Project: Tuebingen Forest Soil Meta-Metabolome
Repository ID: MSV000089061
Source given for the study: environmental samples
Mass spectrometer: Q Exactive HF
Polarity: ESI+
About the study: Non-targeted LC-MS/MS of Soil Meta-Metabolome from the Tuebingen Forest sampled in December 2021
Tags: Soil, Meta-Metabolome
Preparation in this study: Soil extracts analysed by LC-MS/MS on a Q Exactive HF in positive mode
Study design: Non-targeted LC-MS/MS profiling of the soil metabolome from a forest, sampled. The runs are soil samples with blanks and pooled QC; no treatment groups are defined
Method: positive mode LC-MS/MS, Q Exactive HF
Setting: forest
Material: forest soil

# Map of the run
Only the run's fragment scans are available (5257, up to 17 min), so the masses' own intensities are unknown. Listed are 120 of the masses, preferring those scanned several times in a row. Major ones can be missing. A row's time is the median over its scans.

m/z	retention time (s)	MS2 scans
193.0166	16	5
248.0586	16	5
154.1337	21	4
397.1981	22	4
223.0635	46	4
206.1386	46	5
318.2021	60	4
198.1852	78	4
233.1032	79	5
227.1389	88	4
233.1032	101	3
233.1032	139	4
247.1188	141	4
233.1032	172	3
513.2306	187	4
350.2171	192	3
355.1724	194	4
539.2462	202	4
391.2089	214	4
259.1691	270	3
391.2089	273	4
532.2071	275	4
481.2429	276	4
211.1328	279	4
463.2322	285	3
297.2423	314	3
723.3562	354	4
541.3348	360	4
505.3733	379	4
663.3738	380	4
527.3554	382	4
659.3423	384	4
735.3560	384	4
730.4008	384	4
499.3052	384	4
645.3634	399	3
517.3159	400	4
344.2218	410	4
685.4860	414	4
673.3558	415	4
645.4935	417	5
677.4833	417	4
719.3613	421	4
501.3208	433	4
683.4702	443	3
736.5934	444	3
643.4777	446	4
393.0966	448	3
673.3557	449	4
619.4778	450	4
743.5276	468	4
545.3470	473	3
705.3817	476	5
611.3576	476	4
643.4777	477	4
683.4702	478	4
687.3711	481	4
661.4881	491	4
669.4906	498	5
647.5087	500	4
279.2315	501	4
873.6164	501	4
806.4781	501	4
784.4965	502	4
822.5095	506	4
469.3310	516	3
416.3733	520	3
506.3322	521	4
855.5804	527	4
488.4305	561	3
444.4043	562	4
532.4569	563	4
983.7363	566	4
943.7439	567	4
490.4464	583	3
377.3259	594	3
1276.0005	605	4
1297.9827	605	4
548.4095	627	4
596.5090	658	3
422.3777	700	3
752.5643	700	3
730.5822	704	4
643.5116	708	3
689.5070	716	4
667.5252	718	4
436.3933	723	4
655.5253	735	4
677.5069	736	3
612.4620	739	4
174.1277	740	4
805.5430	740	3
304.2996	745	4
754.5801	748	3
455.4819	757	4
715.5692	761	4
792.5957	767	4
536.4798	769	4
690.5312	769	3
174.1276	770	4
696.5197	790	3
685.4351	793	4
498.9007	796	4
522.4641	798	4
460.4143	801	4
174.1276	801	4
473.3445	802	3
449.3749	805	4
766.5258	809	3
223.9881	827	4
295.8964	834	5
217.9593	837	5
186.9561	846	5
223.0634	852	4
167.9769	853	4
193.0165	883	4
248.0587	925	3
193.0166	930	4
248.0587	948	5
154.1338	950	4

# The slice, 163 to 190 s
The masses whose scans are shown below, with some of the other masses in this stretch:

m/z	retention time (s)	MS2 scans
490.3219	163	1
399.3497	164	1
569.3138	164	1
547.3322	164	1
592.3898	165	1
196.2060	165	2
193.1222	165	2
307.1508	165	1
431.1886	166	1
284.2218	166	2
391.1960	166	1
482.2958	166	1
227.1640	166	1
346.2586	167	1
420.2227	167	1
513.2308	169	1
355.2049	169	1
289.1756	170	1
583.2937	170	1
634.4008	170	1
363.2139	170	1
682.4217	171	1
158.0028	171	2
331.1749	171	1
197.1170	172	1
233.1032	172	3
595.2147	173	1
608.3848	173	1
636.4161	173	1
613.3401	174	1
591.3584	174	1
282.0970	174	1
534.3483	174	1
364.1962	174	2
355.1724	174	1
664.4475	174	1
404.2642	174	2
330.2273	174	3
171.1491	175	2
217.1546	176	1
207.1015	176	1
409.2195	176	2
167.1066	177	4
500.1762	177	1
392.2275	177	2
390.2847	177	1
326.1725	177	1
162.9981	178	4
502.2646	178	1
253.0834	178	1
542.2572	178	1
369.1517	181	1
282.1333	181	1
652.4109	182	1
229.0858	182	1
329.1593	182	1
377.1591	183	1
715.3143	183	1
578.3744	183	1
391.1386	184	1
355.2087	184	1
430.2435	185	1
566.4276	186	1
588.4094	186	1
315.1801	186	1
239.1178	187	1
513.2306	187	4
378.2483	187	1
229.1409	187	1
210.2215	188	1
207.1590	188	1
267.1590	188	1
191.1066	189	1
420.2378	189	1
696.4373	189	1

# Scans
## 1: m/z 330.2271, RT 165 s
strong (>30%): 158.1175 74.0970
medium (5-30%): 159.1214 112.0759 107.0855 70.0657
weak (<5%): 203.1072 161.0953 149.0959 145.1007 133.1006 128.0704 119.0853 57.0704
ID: Ion formula probably C17H32NO5+. Estimated probability 0.83.
Assigned peaks: 57.0704 C4H9+; 70.0657 C4H8N+; 74.0970 C4H12N+; 107.0855 C8H11+; 112.0759 C6H10NO+; 119.0853 C9H11+; 128.0704 C6H10NO2+; 149.0959 C10H13O+; 158.1175 C8H16NO2+

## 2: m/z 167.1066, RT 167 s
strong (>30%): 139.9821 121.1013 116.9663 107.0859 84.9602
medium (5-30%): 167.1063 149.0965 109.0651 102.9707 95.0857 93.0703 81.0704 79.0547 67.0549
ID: Ion C10H15O2+, likely [M+H]+ of C10H14O2; structure open. Estimated probability 0.97.
Assigned peaks: 67.0549 C5H7+; 79.0547 C6H7+ loss of C4H8O2; 81.0704 C6H9+ loss of C4H6O2; 93.0703 C7H9+ loss of C3H6O2; 95.0857 C7H11+ loss of C3H4O2; 107.0859 C8H11+ loss of C2H4O2; 109.0651 C7H9O+ loss of C3H6O; 149.0965 C10H13O+ loss of H2O; 167.1063 C10H15O2+ (precursor)

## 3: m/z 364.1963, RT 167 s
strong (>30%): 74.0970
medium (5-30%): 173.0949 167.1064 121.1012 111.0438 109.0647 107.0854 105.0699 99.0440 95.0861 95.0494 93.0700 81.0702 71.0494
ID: Ion formula probably C16H30NO8+. Estimated probability 0.77.
Assigned peaks: 71.0494 C4H7O+; 81.0702 C6H9+; 93.0700 C7H9+; 95.0494 C6H7O+; 95.0861 C7H11+; 99.0440 C5H7O2+; 105.0699 C8H9+; 107.0854 C8H11+; 109.0647 C7H9O+; 111.0438 C6H7O2+; 167.1064 C10H15O2+

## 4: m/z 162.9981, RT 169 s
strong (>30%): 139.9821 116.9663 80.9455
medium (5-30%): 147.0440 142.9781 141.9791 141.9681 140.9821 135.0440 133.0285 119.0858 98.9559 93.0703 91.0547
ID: Reads as inorganic or metal-containing ion. A better scan would help confirm this. Estimated probability 0.78.

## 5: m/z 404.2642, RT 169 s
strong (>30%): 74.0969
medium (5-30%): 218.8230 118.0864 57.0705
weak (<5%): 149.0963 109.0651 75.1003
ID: By mass alone: 118.0864 C5H12NO2+, 74.0969 C4H12N+. Ranked ion formulas (unconfirmed): C20H38NO7+, score 0.62.

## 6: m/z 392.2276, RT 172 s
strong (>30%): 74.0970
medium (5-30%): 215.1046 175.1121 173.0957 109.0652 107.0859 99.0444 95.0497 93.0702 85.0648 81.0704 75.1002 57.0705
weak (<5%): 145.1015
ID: Ion formula probably C18H34NO8+. This spectrum alone may not be enough to confirm it. Estimated probability 0.57.
Assigned peaks: 57.0705 C4H9+; 81.0704 C6H9+; 85.0648 C5H9O+; 93.0702 C7H9+; 95.0497 C6H7O+; 99.0444 C5H7O2+; 107.0859 C8H11+; 109.0652 C7H9O+; 173.0957 C12H13O+; 175.1121 C12H15O+

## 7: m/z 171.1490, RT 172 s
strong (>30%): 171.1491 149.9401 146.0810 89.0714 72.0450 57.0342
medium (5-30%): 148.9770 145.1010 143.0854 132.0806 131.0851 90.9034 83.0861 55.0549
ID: Ion C9H19N2O+, likely [M+H]+ of C9H18N2O; structure open. Estimated probability 0.80.
Assigned peaks: 55.0549 C4H7+; 57.0342 C3H5O+; 72.0450 C3H6NO+ loss of C6H13N; 83.0861 C6H11+ loss of C3H8N2O; 89.0714 C3H9N2O+ loss of C6H10; 171.1491 C9H19N2O+ (precursor)

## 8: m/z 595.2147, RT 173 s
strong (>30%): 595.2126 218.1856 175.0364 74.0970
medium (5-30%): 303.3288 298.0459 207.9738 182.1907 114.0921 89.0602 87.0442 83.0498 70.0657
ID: By mass alone: 89.0602 C4H9O2+, 87.0442 C4H7O2+.

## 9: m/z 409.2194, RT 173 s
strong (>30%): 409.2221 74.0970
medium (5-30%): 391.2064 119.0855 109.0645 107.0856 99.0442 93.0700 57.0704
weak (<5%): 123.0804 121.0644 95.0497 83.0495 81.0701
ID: Ion formula probably C20H34NaO7+. This spectrum alone may not be enough to confirm it. Some main peaks are unassigned, so the spectrum may be mixed.

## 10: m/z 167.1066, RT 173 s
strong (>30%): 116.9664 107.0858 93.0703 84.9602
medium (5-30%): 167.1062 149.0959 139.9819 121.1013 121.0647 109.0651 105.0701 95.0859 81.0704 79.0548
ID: Ion C10H15O2+, likely [M+H]+ of C10H14O2; structure open. Estimated probability 0.95.
Assigned peaks: 79.0548 C6H7+ loss of C4H8O2; 81.0704 C6H9+ loss of C4H6O2; 93.0703 C7H9+ loss of C3H6O2; 95.0859 C7H11+ loss of C3H4O2; 105.0701 C8H9+ loss of C2H6O2; 107.0858 C8H11+ loss of C2H4O2; 109.0651 C7H9O+ loss of C3H6O; 121.0647 C8H9O+ loss of C2H6O; 149.0959 C10H13O+ loss of H2O; 167.1062 C10H15O2+ (precursor)

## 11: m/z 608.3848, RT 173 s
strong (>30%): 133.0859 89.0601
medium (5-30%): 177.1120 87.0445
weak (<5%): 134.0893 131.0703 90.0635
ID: Formula C26H54O14, ion [M+NH4]+. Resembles HO-PEG13-OH (OCCOCCOCCOCCOCCOCCOCCOCCOCCOCCOCCOCCOCCO) but not peak for peak; possibly an isomer.
Assigned peaks: 87.0445 C4H7O2+; 89.0601 C4H9O2+; 177.1120 C8H17O4+

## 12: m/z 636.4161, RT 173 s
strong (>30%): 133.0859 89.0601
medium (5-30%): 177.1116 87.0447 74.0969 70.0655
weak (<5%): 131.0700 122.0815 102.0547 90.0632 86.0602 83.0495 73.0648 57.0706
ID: The ion is C28H62NO14+. Estimated probability 0.95.
Assigned peaks: 83.0495 C5H7O+; 87.0447 C4H7O2+; 89.0601 C4H9O2+; 131.0700 C6H11O3+; 177.1116 C8H17O4+

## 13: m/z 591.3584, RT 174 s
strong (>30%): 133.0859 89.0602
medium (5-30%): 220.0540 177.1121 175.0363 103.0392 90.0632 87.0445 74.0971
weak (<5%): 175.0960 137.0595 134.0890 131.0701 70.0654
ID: Elutes with scan 11, and the two masses fit one molecule, C26H54O14, as [M+NH4]+ there and [M+H]+ here. C26H54O14, seen as [M+H]+; assigned to HO-PEG13-OH, OCCOCCOCCOCCOCCOCCOCCOCCOCCOCCOCCOCCOCCO. Estimated probability 0.93. Class: Organooxygen compounds.
Chance of each structure for C26H54O14 [M+H]+: HO-PEG13-OH, OCCOCCOCCOCCOCCOCCOCCOCCOCCOCCOCCOCCOCCO, p=0.93; something else, p=0.07
Assigned peaks: 87.0445 C4H7O2+; 89.0602 C4H9O2+ (piece *CCOCCO); 103.0392 C4H7O3+; 131.0701 C6H11O3+; 177.1121 C8H17O4+ (piece *CCOCCOCCOCCO)

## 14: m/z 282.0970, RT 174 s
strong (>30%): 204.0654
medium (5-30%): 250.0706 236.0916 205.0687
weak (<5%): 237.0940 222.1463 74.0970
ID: Ion formula probably C13H16NO6+. Estimated probability 0.64.
Assigned peaks: 204.0654 C11H10NO3+ loss of C2H6O3; 236.0916 C12H14NO4+ loss of CH2O2; 250.0706 C12H12NO5+ loss of CH4O

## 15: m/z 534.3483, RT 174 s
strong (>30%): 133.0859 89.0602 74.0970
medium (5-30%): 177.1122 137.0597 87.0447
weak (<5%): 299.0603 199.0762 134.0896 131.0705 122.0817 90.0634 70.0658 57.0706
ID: The ion is C23H52NO12+. Estimated probability 0.99. Class: Organooxygen compounds.
Assigned peaks: 87.0447 C4H7O2+; 89.0602 C4H9O2+; 137.0597 C8H9O2+; 177.1122 C8H17O4+

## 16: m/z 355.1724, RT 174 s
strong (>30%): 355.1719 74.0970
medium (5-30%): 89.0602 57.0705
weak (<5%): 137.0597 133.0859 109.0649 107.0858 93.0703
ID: Ion formula probably C16H28NaO7+. This ion alone may not settle the call. Some main peaks are unassigned, so the spectrum may be mixed.

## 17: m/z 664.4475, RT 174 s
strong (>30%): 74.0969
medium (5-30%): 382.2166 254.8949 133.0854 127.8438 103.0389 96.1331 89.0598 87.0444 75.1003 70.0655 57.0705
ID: By mass alone: 103.0389 C4H7O3+, 89.0598 C4H9O2+, 87.0444 C4H7O2+, 74.0969 C4H12N+, 70.0655 C4H8N+. Possible markers: 70.0655 (proline immonium).

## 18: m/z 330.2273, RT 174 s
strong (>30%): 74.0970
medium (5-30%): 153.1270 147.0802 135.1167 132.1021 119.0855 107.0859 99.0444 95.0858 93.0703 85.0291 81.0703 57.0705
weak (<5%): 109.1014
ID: Ion formula probably C17H32NO5+. Estimated probability 0.79.
Assigned peaks: 57.0705 C4H9+; 81.0703 C6H9+; 85.0291 C4H5O2+; 93.0703 C7H9+; 95.0858 C7H11+; 99.0444 C5H7O2+; 107.0859 C8H11+; 109.1014 C8H13+; 119.0855 C9H11+; 147.0802 C10H11O+; 153.1270 C10H17O+

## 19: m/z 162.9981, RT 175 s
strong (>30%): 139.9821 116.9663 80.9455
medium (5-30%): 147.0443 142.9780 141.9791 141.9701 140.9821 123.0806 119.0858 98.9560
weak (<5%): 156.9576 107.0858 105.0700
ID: Reads as inorganic or metal-containing ion. Estimated probability 0.80.

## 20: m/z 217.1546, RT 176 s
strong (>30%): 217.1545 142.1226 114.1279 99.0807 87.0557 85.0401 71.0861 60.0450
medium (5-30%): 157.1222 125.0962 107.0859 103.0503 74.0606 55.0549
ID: Ion C10H21N2O3+, likely [M+H]+ of C10H20N2O3; structure open. Estimated probability 0.89.
Assigned peaks: 55.0549 C4H7+; 60.0450 C2H6NO+; 71.0861 C5H11+; 74.0606 C3H8NO+; 85.0401 C3H5N2O+; 87.0557 C3H7N2O+; 99.0807 C6H11O+; 103.0503 C3H7N2O2+; 107.0859 C8H11+; 114.1279 C7H16N+; 125.0962 C8H13O+ loss of C2H8N2O2; 142.1226 C8H16NO+ loss of C2H5NO2; 157.1222 C9H17O2+ loss of CH4N2O; 217.1545 C10H21N2O3+ (precursor)

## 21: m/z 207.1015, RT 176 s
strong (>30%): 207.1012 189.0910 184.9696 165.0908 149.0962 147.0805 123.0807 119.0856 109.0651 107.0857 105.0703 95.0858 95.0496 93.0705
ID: The ion is C12H15O3+. Estimated probability 0.99.
Assigned peaks: 93.0705 C7H9+; 95.0496 C6H7O+; 95.0858 C7H11+; 105.0703 C8H9+; 107.0857 C8H11+; 109.0651 C7H9O+ loss of C5H6O2; 119.0856 C9H11+ loss of C3H4O3; 123.0807 C8H11O+ loss of C4H4O2; 147.0805 C10H11O+ loss of C2H4O2; 149.0962 C10H13O+ loss of C2H2O2; 165.0908 C10H13O2+ loss of C2H2O; 189.0910 C12H13O2+ loss of H2O; 207.1012 C12H15O3+ (precursor)

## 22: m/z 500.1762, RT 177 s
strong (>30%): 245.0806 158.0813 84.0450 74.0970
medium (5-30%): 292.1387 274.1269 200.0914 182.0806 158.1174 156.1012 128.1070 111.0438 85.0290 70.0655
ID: Ion formula probably C22H30NO12+. Estimated probability 0.86.
Assigned peaks: 70.0655 C4H8N+; 74.0970 C4H12N+; 84.0450 C4H6NO+; 85.0290 C4H5O2+; 111.0438 C6H7O2+; 128.1070 C7H14NO+; 156.1012 C8H14NO2+; 158.0813 C7H12NO3+; 158.1174 C8H16NO2+; 182.0806 C9H12NO3+; 200.0914 C9H14NO4+; 245.0806 C14H13O4+; 292.1387 C12H22NO7+

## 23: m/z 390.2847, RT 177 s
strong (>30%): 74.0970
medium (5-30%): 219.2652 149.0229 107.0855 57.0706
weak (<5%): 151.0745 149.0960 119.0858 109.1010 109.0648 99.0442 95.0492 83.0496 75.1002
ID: Ion formula probably C20H40NO6+. Estimated probability 0.84.
Assigned peaks: 57.0706 C4H9+; 74.0970 C4H12N+; 95.0492 C6H7O+; 107.0855 C8H11+; 109.0648 C7H9O+; 119.0858 C9H11+; 149.0229 C8H5O3+

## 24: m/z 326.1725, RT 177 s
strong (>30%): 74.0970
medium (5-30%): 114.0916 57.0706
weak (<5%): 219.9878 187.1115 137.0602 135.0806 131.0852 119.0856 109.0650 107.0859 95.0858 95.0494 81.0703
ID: Ion formula probably C15H29KNO4+. This ion alone may not settle the call. Estimated probability 0.62.
Assigned peaks: 57.0706 C4H9+; 74.0970 C4H12N+; 81.0703 C6H9+; 95.0858 C7H11+; 109.0650 C7H9O+; 114.0916 C6H12NO+; 119.0856 C9H11+; 187.1115 C13H15O+

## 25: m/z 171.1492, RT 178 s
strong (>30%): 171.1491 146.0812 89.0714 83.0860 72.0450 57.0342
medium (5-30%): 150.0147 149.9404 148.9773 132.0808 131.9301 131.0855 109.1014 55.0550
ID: Ion C9H19N2O+, likely [M+H]+ of C9H18N2O; structure open. Estimated probability 0.80.
Assigned peaks: 55.0550 C4H7+; 57.0342 C3H5O+; 72.0450 C3H6NO+ loss of C6H13N; 83.0860 C6H11+ loss of C3H8N2O; 89.0714 C3H9N2O+ loss of C6H10; 109.1014 C8H13+ loss of CH6N2O; 171.1491 C9H19N2O+ (precursor)

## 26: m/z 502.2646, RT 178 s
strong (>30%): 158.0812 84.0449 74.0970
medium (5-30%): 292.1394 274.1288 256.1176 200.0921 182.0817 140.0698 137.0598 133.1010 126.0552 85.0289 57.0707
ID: Ion formula probably C24H40NO10+. Estimated probability 0.83.
Assigned peaks: 57.0707 C4H9+; 74.0970 C4H12N+; 84.0449 C4H6NO+; 85.0289 C4H5O2+; 126.0552 C6H8NO2+; 137.0598 C8H9O2+; 140.0698 C7H10NO2+; 158.0812 C7H12NO3+; 182.0817 C9H12NO3+; 200.0921 C9H14NO4+; 256.1176 C12H18NO5+; 274.1288 C12H20NO6+; 292.1394 C12H22NO7+

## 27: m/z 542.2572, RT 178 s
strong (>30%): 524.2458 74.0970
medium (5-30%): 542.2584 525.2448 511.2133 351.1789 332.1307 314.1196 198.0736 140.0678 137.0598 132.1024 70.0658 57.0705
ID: By mass alone: 137.0598 C8H9O2+, 132.1024 C6H14NO2+.

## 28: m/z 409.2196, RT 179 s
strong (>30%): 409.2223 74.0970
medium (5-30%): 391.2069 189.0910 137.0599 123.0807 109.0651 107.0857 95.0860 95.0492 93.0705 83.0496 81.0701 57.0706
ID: Ion formula probably C20H34NaO7+. This spectrum alone may not be enough to confirm it. Some main peaks are unassigned, so the spectrum may be mixed.

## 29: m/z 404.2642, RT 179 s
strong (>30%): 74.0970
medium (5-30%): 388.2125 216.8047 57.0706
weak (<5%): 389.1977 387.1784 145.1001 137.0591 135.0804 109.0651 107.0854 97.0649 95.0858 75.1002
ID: Ion formula probably C20H38NO7+. Estimated probability 0.59.
Assigned peaks: 57.0706 C4H9+; 74.0970 C4H12N+

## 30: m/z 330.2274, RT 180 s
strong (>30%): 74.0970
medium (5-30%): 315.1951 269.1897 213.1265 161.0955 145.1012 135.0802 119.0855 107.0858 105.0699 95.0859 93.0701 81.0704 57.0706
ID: Ion formula probably C17H32NO5+. Estimated probability 0.84.
Assigned peaks: 57.0706 C4H9+; 74.0970 C4H12N+; 81.0704 C6H9+; 93.0701 C7H9+; 95.0859 C7H11+; 105.0699 C8H9+; 107.0858 C8H11+; 119.0855 C9H11+; 135.0802 C9H11O+; 161.0955 C11H13O+

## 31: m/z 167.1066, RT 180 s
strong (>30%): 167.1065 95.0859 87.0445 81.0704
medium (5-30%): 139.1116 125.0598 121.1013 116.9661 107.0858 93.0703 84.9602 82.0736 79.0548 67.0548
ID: The ion is C10H15O2+. Estimated probability 1.00.
Assigned peaks: 67.0548 C5H7+; 79.0548 C6H7+ loss of C4H8O2; 81.0704 C6H9+ loss of C4H6O2; 87.0445 C4H7O2+ loss of C6H8; 93.0703 C7H9+ loss of C3H6O2; 95.0859 C7H11+ loss of C3H4O2; 107.0858 C8H11+ loss of C2H4O2; 125.0598 C7H9O2+ loss of C3H6; 139.1116 C9H15O+ loss of CO; 167.1065 C10H15O2+ (precursor)

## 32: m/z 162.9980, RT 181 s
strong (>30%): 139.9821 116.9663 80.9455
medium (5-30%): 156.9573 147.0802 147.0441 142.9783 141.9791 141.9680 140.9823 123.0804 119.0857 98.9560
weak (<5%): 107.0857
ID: Reads as inorganic or metal-containing ion. Estimated probability 0.80.

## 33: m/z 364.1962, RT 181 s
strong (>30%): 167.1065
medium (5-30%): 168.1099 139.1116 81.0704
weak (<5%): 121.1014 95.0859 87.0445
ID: Ion C16H30NO8+, likely [M+NH4]+ of C16H26O8; structure open. Estimated probability 0.99.
Assigned peaks: 81.0704 C6H9+; 87.0445 C4H7O2+; 139.1116 C9H15O+; 167.1065 C10H15O2+

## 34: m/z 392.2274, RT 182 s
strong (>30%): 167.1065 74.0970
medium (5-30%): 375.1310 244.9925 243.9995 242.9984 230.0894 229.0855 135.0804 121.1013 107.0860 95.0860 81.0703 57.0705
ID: Ion formula probably C18H34NO8+. This spectrum alone may not be enough to confirm it. Estimated probability 0.63.
Assigned peaks: 57.0705 C4H9+; 81.0703 C6H9+; 95.0860 C7H11+; 107.0860 C8H11+; 135.0804 C9H11O+; 167.1065 C10H15O2+

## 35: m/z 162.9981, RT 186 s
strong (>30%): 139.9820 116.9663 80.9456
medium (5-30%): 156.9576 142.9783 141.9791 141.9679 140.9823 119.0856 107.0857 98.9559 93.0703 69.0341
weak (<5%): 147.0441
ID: Reads as inorganic or metal-containing ion. Estimated probability 0.80.

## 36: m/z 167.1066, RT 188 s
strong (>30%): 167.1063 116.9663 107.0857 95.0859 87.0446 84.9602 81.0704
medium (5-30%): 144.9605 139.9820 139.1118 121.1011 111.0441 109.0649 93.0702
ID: Ion C10H15O2+, likely [M+H]+ of C10H14O2; structure open. Estimated probability 0.73.
Assigned peaks: 81.0704 C6H9+ loss of C4H6O2; 87.0446 C4H7O2+ loss of C6H8; 93.0702 C7H9+ loss of C3H6O2; 95.0859 C7H11+ loss of C3H4O2; 107.0857 C8H11+ loss of C2H4O2; 109.0649 C7H9O+ loss of C3H6O; 111.0441 C6H7O2+ loss of C4H8; 139.1118 C9H15O+ loss of CO; 167.1063 C10H15O2+ (precursor)

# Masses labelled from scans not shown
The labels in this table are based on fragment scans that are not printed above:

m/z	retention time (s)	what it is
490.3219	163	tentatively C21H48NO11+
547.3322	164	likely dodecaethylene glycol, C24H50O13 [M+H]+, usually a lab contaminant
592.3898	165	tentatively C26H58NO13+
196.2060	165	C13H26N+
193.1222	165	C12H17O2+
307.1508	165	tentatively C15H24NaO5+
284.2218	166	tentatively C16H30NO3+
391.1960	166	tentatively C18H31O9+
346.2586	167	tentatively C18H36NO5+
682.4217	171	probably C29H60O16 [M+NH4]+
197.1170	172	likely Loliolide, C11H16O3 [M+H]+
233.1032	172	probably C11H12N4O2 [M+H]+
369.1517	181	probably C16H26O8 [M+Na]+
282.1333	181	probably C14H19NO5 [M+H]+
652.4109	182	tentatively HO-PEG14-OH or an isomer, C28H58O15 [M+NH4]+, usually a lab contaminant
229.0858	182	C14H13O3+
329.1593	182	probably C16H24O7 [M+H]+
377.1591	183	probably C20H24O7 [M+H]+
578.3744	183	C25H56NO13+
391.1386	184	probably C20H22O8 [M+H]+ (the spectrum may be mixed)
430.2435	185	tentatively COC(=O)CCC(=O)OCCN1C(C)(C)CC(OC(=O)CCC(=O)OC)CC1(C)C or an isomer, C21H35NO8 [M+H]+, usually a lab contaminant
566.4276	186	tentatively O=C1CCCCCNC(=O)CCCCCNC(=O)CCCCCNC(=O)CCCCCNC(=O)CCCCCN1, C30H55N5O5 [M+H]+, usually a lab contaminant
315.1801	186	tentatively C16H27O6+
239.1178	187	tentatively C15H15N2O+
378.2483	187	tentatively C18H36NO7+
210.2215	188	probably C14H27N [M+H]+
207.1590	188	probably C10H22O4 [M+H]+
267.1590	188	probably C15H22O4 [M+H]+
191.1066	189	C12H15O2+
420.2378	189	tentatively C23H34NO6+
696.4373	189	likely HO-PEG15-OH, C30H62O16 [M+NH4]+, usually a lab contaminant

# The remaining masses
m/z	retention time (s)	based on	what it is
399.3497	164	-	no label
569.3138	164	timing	probably [M+Na]+ of the molecule that gives 547.3322 (likely dodecaethylene glycol), usually a lab contaminant
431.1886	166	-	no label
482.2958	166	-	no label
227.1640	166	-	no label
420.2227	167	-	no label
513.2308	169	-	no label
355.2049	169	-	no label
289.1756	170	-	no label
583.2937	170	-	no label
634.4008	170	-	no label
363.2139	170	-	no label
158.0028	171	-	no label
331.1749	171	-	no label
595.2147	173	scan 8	no label
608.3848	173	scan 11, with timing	probably [M+NH4]+ of the molecule that gives 591.3584 (HO-PEG13-OH), usually a lab contaminant
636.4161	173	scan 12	C28H62NO14+
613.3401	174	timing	probably [M+Na]+ of the molecule that gives 591.3584 (HO-PEG13-OH), usually a lab contaminant
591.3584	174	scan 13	HO-PEG13-OH, C26H54O14 [M+H]+, usually a lab contaminant
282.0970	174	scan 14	tentatively C13H16NO6+
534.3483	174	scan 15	C23H52NO12+
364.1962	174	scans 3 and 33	probably C16H26O8 [M+NH4]+
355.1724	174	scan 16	tentatively C16H28NaO7+ (the spectrum may be mixed)
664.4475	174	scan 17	no label
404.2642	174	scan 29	tentatively C20H38NO7+
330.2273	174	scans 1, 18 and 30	tentatively C17H32NO5+
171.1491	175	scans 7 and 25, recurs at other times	probably C9H18N2O [M+H]+ (perhaps background, or a peak's tail)
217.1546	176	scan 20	probably C10H20N2O3 [M+H]+
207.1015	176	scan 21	C12H15O3+
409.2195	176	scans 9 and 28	tentatively C20H34NaO7+ (the spectrum may be mixed)
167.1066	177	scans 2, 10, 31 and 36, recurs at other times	probably C10H14O2 [M+H]+ (perhaps background, or a peak's tail)
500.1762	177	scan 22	tentatively C22H30NO12+
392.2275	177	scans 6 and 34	tentatively C18H34NO8+
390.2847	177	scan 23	tentatively C20H40NO6+
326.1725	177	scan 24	tentatively C15H29KNO4+
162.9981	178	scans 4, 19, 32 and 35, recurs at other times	probably an inorganic or metal-containing ion (perhaps background, or a peak's tail)
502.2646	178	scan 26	tentatively C24H40NO10+
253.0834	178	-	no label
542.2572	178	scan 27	no label
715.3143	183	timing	probably [2M+Na]+ of the molecule that gives 369.1517 (C16H26O8)
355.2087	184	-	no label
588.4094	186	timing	probably [M+Na]+ of the molecule that gives 566.4276 (C30H55N5O5), usually a lab contaminant
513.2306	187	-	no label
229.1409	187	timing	probably [M+Na]+ of the molecule that gives 207.1590 (C10H22O4)

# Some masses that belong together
- At 164 s, 2 masses probably come from one molecule, likely dodecaethylene glycol (C24H50O13), usually a lab contaminant: 547.3322 [M+H]+ and 569.3138 [M+Na]+.
- At 174 s, 3 masses probably come from one molecule, HO-PEG13-OH (C26H54O14), usually a lab contaminant: 591.3584 [M+H]+, 613.3401 [M+Na]+ and 608.3848 [M+NH4]+.
- At 181 s, 2 masses probably come from one molecule, C16H26O8: 369.1517 [M+Na]+ and 715.3143 [2M+Na]+.
- At 186 s, 2 masses probably come from one molecule, tentatively O=C1CCCCCNC(=O)CCCCCNC(=O)CCCCCNC(=O)CCCCCNC(=O)CCCCCN1 (C30H55N5O5), usually a lab contaminant: 566.4276 [M+H]+ and 588.4094 [M+Na]+.
- At 188 s, 2 masses probably come from one molecule, C10H22O4: 207.1590 [M+H]+ and 229.1409 [M+Na]+.